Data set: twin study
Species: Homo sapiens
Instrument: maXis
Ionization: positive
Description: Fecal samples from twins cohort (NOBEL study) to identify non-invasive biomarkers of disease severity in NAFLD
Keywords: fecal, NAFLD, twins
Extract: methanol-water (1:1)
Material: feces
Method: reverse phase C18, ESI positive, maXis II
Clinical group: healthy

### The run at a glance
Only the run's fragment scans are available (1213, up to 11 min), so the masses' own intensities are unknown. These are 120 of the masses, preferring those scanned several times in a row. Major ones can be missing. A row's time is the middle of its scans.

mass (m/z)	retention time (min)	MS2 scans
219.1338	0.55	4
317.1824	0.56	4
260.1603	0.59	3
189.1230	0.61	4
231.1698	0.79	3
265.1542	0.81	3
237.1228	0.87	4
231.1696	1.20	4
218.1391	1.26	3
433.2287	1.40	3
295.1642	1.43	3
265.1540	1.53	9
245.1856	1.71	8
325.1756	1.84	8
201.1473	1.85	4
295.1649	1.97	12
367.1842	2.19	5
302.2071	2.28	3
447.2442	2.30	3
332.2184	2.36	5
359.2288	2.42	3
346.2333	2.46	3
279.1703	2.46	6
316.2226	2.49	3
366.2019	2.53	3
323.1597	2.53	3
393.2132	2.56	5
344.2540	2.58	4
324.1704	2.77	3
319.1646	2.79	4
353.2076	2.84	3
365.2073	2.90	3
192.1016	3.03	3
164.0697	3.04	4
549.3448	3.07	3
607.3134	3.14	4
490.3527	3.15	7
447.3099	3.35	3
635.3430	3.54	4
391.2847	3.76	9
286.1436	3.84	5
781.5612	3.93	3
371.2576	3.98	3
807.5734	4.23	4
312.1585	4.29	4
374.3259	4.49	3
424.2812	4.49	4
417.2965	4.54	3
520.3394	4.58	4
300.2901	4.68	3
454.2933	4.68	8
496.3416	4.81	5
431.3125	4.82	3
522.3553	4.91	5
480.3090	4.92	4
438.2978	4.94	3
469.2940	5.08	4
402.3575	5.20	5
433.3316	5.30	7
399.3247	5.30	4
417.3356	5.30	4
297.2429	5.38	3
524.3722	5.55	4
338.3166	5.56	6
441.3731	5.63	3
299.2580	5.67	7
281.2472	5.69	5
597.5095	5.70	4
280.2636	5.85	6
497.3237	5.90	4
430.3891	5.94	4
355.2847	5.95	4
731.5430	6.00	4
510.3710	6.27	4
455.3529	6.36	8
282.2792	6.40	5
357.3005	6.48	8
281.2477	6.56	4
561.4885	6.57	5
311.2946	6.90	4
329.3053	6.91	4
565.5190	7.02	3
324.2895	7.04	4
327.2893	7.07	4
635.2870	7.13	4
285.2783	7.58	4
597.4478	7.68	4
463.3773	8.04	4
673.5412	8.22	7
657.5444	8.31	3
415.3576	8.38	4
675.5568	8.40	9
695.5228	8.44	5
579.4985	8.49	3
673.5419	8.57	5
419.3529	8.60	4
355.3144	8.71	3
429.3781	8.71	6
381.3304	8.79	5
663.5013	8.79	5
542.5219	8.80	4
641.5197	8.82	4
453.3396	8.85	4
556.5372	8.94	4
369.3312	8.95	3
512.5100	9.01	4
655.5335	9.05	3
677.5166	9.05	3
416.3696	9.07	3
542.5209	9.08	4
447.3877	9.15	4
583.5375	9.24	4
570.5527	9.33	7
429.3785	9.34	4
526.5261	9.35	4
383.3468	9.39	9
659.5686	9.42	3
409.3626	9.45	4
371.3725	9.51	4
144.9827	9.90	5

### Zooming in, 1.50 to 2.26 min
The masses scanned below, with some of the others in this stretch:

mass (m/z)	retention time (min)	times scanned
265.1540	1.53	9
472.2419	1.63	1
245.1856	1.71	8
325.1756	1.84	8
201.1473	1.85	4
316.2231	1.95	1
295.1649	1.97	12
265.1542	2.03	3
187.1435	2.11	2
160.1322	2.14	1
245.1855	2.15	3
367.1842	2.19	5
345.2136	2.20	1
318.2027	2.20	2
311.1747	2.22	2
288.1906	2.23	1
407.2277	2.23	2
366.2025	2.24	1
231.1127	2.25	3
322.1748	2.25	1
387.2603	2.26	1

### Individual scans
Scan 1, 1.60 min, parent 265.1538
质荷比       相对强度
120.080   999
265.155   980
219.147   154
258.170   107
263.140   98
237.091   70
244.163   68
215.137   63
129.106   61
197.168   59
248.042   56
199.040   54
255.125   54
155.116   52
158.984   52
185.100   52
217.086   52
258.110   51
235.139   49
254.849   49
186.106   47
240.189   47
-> Ion C14H21N2O3+, likely [M+H]+ of C14H20N2O3; structure open. A better scan would help confirm this. Estimated probability 0.91.
Structure candidates for C14H20N2O3 [M+H]+, most likely first:
Phenylalanylvaline, CC(C)C(NC(=O)C(N)Cc1ccccc1)C(=O)O (18%)
other (82%)
Assigned peaks:
265.155: precursor
120.080: C8H10N+

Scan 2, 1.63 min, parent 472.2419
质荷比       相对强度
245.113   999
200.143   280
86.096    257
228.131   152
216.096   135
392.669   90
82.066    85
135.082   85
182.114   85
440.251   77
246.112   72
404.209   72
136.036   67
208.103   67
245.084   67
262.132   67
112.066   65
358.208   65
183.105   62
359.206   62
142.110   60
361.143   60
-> Small ions: 86.096 C5H12N+, 82.066 C5H8N+. Often a marker: 86.096 (leucine or isoleucine immonium); isomers are possible.

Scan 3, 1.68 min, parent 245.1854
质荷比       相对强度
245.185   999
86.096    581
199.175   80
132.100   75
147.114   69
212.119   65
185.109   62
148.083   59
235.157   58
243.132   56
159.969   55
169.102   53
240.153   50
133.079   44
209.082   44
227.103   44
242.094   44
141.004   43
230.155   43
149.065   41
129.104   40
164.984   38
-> Ion C12H25N2O3+, likely [M+H]+ of C12H24N2O3; structure open. Estimated probability 0.90. Class: Carboxylic acids and derivatives.
Structure candidates for C12H24N2O3 [M+H]+, most likely first:
Leucylleucine, CC(C)CC(N)C(=O)NC(CC(C)C)C(=O)O (26%)
H-Leu-Ile-OH, CCC(C)C(NC(=O)C(N)CC(C)C)C(=O)O (9%)
H-Ile-Leu-OH, CCC(C)C(N)C(=O)NC(CC(C)C)C(=O)O (4%)
other (61%)
Assigned peaks:
245.185: precursor
132.100: C6H14NO2+
86.096: C5H12N+

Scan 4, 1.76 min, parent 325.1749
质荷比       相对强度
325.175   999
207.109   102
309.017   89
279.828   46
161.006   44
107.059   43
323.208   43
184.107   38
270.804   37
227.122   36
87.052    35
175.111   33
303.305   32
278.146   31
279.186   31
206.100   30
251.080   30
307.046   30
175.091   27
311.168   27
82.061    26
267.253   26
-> Small ions: 107.059 C6H7N2+.

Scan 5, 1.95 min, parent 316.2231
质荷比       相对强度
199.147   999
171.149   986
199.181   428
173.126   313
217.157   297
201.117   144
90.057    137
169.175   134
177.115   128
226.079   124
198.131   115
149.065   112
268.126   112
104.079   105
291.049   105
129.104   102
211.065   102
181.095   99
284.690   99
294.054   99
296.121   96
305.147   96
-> Tentative composition C15H30N3O4+. Some main peaks are unassigned, so the spectrum may be mixed.

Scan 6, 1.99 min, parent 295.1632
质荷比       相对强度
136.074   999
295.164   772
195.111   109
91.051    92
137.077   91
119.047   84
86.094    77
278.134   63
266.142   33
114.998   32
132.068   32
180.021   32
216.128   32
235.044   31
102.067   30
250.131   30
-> [M+H]+ of C15H22N2O4; a weak lead is H-Tyr-Ile-OH, CCC(C)C(NC(=O)C(N)Cc1ccc(O)cc1)C(=O)O or something close to it. Estimated probability 0.54. Class: Carboxylic acids and derivatives. A better scan would help confirm this.
Assigned peaks:
295.164: precursor
136.074: C8H10NO+

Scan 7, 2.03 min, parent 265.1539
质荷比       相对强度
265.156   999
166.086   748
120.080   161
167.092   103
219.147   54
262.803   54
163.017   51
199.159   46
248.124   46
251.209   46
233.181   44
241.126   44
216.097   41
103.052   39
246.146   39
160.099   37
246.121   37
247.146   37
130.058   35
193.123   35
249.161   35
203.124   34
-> Ranked ion formulas (unconfirmed): C14H21N2O3+ 0.93. The first would be C14H20N2O3 as [M+H]+. Under C14H21N2O3+: fragment formulas: 219.147 C13H19N2O+, 166.086 C9H12NO2+, 120.080 C8H10N+.

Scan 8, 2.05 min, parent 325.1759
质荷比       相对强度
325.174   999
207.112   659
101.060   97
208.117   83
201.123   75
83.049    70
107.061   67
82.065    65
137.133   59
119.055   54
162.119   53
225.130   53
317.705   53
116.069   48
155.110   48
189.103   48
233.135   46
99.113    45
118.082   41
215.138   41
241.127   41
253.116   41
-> Tentative composition C16H25N2O5+. A better scan would help confirm this. Estimated probability 0.77.
Assigned peaks:
325.174: precursor
253.116: C12H17N2O4+ (C4H8O lost)
215.138: C10H19N2O3+
207.112: C11H15N2O2+
201.123: C9H17N2O3+
137.133: C10H17+
116.069: C5H10NO2+
83.049: C5H7O+
82.065: C5H8N+

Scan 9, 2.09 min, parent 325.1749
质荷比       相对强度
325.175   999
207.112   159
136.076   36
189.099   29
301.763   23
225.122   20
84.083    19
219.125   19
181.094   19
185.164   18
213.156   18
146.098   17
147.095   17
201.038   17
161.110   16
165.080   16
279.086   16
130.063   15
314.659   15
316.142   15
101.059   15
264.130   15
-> Tentative composition C16H25N2O5+. A better scan would help confirm this. Estimated probability 0.70.
Assigned peaks:
325.175: precursor
225.122: C11H17N2O3+
219.125: C13H17NO2+•
207.112: C11H15N2O2+
185.164: C10H21N2O+
136.076: C8H10NO+
101.059: C5H9O2+

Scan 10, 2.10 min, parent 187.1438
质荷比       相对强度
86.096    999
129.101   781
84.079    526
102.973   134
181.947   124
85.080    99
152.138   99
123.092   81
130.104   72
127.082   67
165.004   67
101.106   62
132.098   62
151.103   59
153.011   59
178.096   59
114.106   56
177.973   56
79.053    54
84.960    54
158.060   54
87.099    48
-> Tentative composition C9H19N2O2+. A better scan would help confirm this. Estimated probability 0.79.
Assigned peaks:
129.101: C6H13N2O+ (C3H6O lost)
123.092: C7H11N2+
101.106: C5H13N2+ (C4H6O2 lost)
86.096: C5H12N+

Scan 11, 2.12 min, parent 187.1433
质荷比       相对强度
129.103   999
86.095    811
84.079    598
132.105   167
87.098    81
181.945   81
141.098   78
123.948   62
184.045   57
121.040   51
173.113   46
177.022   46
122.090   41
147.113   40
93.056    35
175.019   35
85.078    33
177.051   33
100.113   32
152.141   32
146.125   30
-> Ion C9H19N2O2+, likely [M+H]+ of C9H18N2O2; structure open. A better scan would help confirm this. Estimated probability 0.71.
Assigned peaks:
86.095: C5H12N+
84.079: C5H10N+

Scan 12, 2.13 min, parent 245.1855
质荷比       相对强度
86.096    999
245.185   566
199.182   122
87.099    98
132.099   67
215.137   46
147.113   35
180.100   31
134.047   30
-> [M+H]+ of C12H24N2O3; a weak lead is Leucylleucine, CC(C)CC(N)C(=O)NC(CC(C)C)C(=O)O or something close to it. Estimated probability 0.50. Class: Carboxylic acids and derivatives.
Assigned peaks:
245.185: precursor
215.137: C10H19N2O3+ (C2H6 lost)
86.096: C5H12N+

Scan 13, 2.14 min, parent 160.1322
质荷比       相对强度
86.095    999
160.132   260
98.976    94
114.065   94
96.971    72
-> Tentative composition C8H18NO2+. A better scan would help confirm this. Estimated probability 0.86.
Assigned peaks:
160.132: precursor
86.095: C5H12N+ (C3H6O2 lost)

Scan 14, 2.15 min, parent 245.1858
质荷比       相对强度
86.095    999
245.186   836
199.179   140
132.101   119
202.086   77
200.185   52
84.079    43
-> [M+H]+ of C12H24N2O3; probably H-Ile-Leu-OH, CCC(C)C(N)C(=O)NC(CC(C)C)C(=O)O or a near isomer. Estimated probability 0.77. Class: Carboxylic acids and derivatives.
Assigned peaks:
245.186: precursor
199.179: C11H23N2O+ (CH2O2 lost)
132.101: C6H14NO2+
86.095: C5H12N+
84.079: C5H10N+

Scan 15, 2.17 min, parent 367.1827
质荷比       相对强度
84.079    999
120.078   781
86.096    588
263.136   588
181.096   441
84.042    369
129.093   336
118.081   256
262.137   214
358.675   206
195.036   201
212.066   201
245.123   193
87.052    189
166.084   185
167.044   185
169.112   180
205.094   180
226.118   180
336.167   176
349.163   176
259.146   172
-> Small ions: 86.096 C5H12N+. Often a marker: 86.096 (leucine or isoleucine immonium); isomers are possible.

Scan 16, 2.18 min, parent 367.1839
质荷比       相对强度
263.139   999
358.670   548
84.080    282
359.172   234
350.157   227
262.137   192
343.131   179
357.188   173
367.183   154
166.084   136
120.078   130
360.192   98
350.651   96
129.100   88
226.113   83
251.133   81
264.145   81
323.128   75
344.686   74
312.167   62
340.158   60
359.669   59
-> Mass differences fit NH3 to 350.157. Small ions: 84.080 C5H10N+. Often a marker: 84.080 (lysine or pipecolate immonium); isomers are possible.

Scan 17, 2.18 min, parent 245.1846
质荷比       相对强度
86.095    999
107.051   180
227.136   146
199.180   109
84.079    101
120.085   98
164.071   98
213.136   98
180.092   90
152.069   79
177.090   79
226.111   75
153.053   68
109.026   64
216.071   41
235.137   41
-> Ion C12H25N2O3+, likely [M+H]+ of C12H24N2O3; structure open. Estimated probability 0.86. Class: Carboxylic acids and derivatives. A better scan would help confirm this.
Structure candidates for C12H24N2O3 [M+H]+, most likely first:
Leucylleucine, CC(C)CC(N)C(=O)NC(CC(C)C)C(=O)O (24%)
H-Leu-Ile-OH, CCC(C)C(NC(=O)C(N)CC(C)C)C(=O)O (11%)
H-Ile-Leu-OH, CCC(C)C(N)C(=O)NC(CC(C)C)C(=O)O (4%)
other (61%)
Assigned peaks:
199.180: C11H23N2O+ (CH2O2 lost)
86.095: C5H12N+

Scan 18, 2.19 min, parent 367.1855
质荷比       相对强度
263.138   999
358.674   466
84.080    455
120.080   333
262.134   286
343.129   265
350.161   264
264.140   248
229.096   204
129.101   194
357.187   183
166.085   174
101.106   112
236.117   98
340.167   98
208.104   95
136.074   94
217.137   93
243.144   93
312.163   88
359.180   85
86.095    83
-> Tentative composition C18H27N2O6+. Estimated probability 0.53.
Assigned peaks:
263.138: C14H19N2O3+
166.085: C9H12NO2+
136.074: C8H10NO+
129.101: C6H13N2O+
120.080: C8H10N+
101.106: C5H13N2+
86.095: C5H12N+
84.080: C5H10N+

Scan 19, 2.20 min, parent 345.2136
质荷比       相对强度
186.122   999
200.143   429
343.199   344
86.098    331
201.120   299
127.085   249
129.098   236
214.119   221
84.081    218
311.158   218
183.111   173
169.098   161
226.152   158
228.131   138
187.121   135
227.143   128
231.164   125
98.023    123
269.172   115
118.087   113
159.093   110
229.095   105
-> Tentative composition C15H29N4O5+. A better scan would help confirm this.

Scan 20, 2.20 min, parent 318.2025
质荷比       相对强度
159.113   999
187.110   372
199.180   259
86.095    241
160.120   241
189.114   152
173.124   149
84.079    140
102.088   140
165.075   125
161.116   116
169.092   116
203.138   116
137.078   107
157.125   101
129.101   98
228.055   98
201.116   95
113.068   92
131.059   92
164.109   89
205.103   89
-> Ion C14H28N3O5+, likely [M+H]+ of C14H27N3O5; structure open. A better scan would help confirm this. Estimated probability 0.74.
Structure candidates for C14H27N3O5 [M+H]+, most likely first:
Ser-Val-Ile, CCC(C)C(NC(=O)C(NC(=O)C(N)CO)C(C)C)C(=O)O (16%)
Ser-Ile-Val, CCC(C)C(NC(=O)C(N)CO)C(=O)NC(C(=O)O)C(C)C (9%)
Ser-Leu-Val, CC(C)CC(NC(=O)C(N)CO)C(=O)NC(C(=O)O)C(C)C (8%)
Ser-Val-Leu, CC(C)CC(NC(=O)C(NC(=O)C(N)CO)C(C)C)C(=O)O (6%)
Leu-Ser-Val, CC(C)CC(N)C(=O)NC(CO)C(=O)NC(C(=O)O)C(C)C (6%)
other (55%)
Assigned peaks:
203.138: C9H19N2O3+
199.180: C11H23N2O+
189.114: C12H15NO+•
187.110: C13H15O+
165.075: C6H13O5+
159.113: C7H15N2O2+
131.059: C8H7N2+
129.101: C6H13N2O+

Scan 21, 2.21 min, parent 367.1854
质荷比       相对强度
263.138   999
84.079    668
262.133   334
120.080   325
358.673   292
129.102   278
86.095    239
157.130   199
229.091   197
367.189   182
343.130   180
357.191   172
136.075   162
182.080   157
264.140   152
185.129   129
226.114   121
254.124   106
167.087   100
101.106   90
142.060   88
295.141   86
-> Tentative composition C18H27N2O6+. Estimated probability 0.53.
Assigned peaks:
263.138: C14H19N2O3+
254.124: C12H18N2O4+•
182.080: C9H12NO3+
136.075: C8H10NO+
129.102: C6H13N2O+
120.080: C8H10N+
84.079: C5H10N+

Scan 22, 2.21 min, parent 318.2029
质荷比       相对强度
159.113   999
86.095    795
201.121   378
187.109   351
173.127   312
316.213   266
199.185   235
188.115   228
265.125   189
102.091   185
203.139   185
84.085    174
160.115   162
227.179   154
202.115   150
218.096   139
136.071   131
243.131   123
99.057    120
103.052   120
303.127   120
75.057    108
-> Tentative composition C14H28N3O5+. A better scan would help confirm this. Some main peaks are unassigned, so the spectrum may be mixed.

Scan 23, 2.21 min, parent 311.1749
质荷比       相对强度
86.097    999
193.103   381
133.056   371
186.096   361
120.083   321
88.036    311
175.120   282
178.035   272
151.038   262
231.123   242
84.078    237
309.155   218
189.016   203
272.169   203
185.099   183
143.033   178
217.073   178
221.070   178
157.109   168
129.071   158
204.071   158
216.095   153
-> Tentative composition C19H23N2O2+. Some main peaks are unassigned, so the spectrum may be mixed.

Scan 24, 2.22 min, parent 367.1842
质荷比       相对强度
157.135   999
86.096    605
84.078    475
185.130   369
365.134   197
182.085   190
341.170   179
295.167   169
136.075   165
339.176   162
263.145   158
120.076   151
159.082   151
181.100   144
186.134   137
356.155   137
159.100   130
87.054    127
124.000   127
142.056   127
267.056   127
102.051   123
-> Small ions: 87.054 C3H7N2O+, 86.096 C5H12N+. Often a marker: 86.096 (leucine or isoleucine immonium); isomers are possible.

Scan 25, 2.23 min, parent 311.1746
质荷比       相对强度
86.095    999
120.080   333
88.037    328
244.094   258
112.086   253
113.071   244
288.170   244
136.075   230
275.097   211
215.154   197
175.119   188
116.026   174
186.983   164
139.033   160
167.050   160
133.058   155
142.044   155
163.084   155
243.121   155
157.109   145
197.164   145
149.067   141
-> Tentative composition C19H23N2O2+. A better scan would help confirm this. Some main peaks are unassigned, so the spectrum may be mixed.

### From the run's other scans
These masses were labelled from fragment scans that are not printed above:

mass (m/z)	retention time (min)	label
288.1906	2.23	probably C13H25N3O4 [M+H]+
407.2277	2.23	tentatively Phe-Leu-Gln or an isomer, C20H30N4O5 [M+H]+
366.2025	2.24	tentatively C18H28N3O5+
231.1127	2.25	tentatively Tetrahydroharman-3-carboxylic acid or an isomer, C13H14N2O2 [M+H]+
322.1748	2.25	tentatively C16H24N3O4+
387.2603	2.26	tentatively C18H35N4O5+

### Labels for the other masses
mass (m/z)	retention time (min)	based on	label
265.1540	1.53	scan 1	probably C14H20N2O3 [M+H]+
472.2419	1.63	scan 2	no label
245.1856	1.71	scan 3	probably C12H24N2O3 [M+H]+
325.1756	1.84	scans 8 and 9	tentatively C16H25N2O5+
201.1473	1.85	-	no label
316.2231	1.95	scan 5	tentatively C15H30N3O4+ (the spectrum may be mixed)
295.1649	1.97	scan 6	tentatively H-Tyr-Ile-OH or an isomer, C15H22N2O4 [M+H]+
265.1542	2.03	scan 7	no label
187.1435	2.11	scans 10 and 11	probably C9H18N2O2 [M+H]+
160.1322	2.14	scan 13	tentatively C8H18NO2+
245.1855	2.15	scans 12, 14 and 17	likely H-Ile-Leu-OH or an isomer, C12H24N2O3 [M+H]+
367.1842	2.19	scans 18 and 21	tentatively C18H27N2O6+
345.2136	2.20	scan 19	tentatively C15H29N4O5+
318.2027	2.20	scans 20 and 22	probably C14H27N3O5 [M+H]+
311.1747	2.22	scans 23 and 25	tentatively C19H23N2O2+ (the spectrum may be mixed)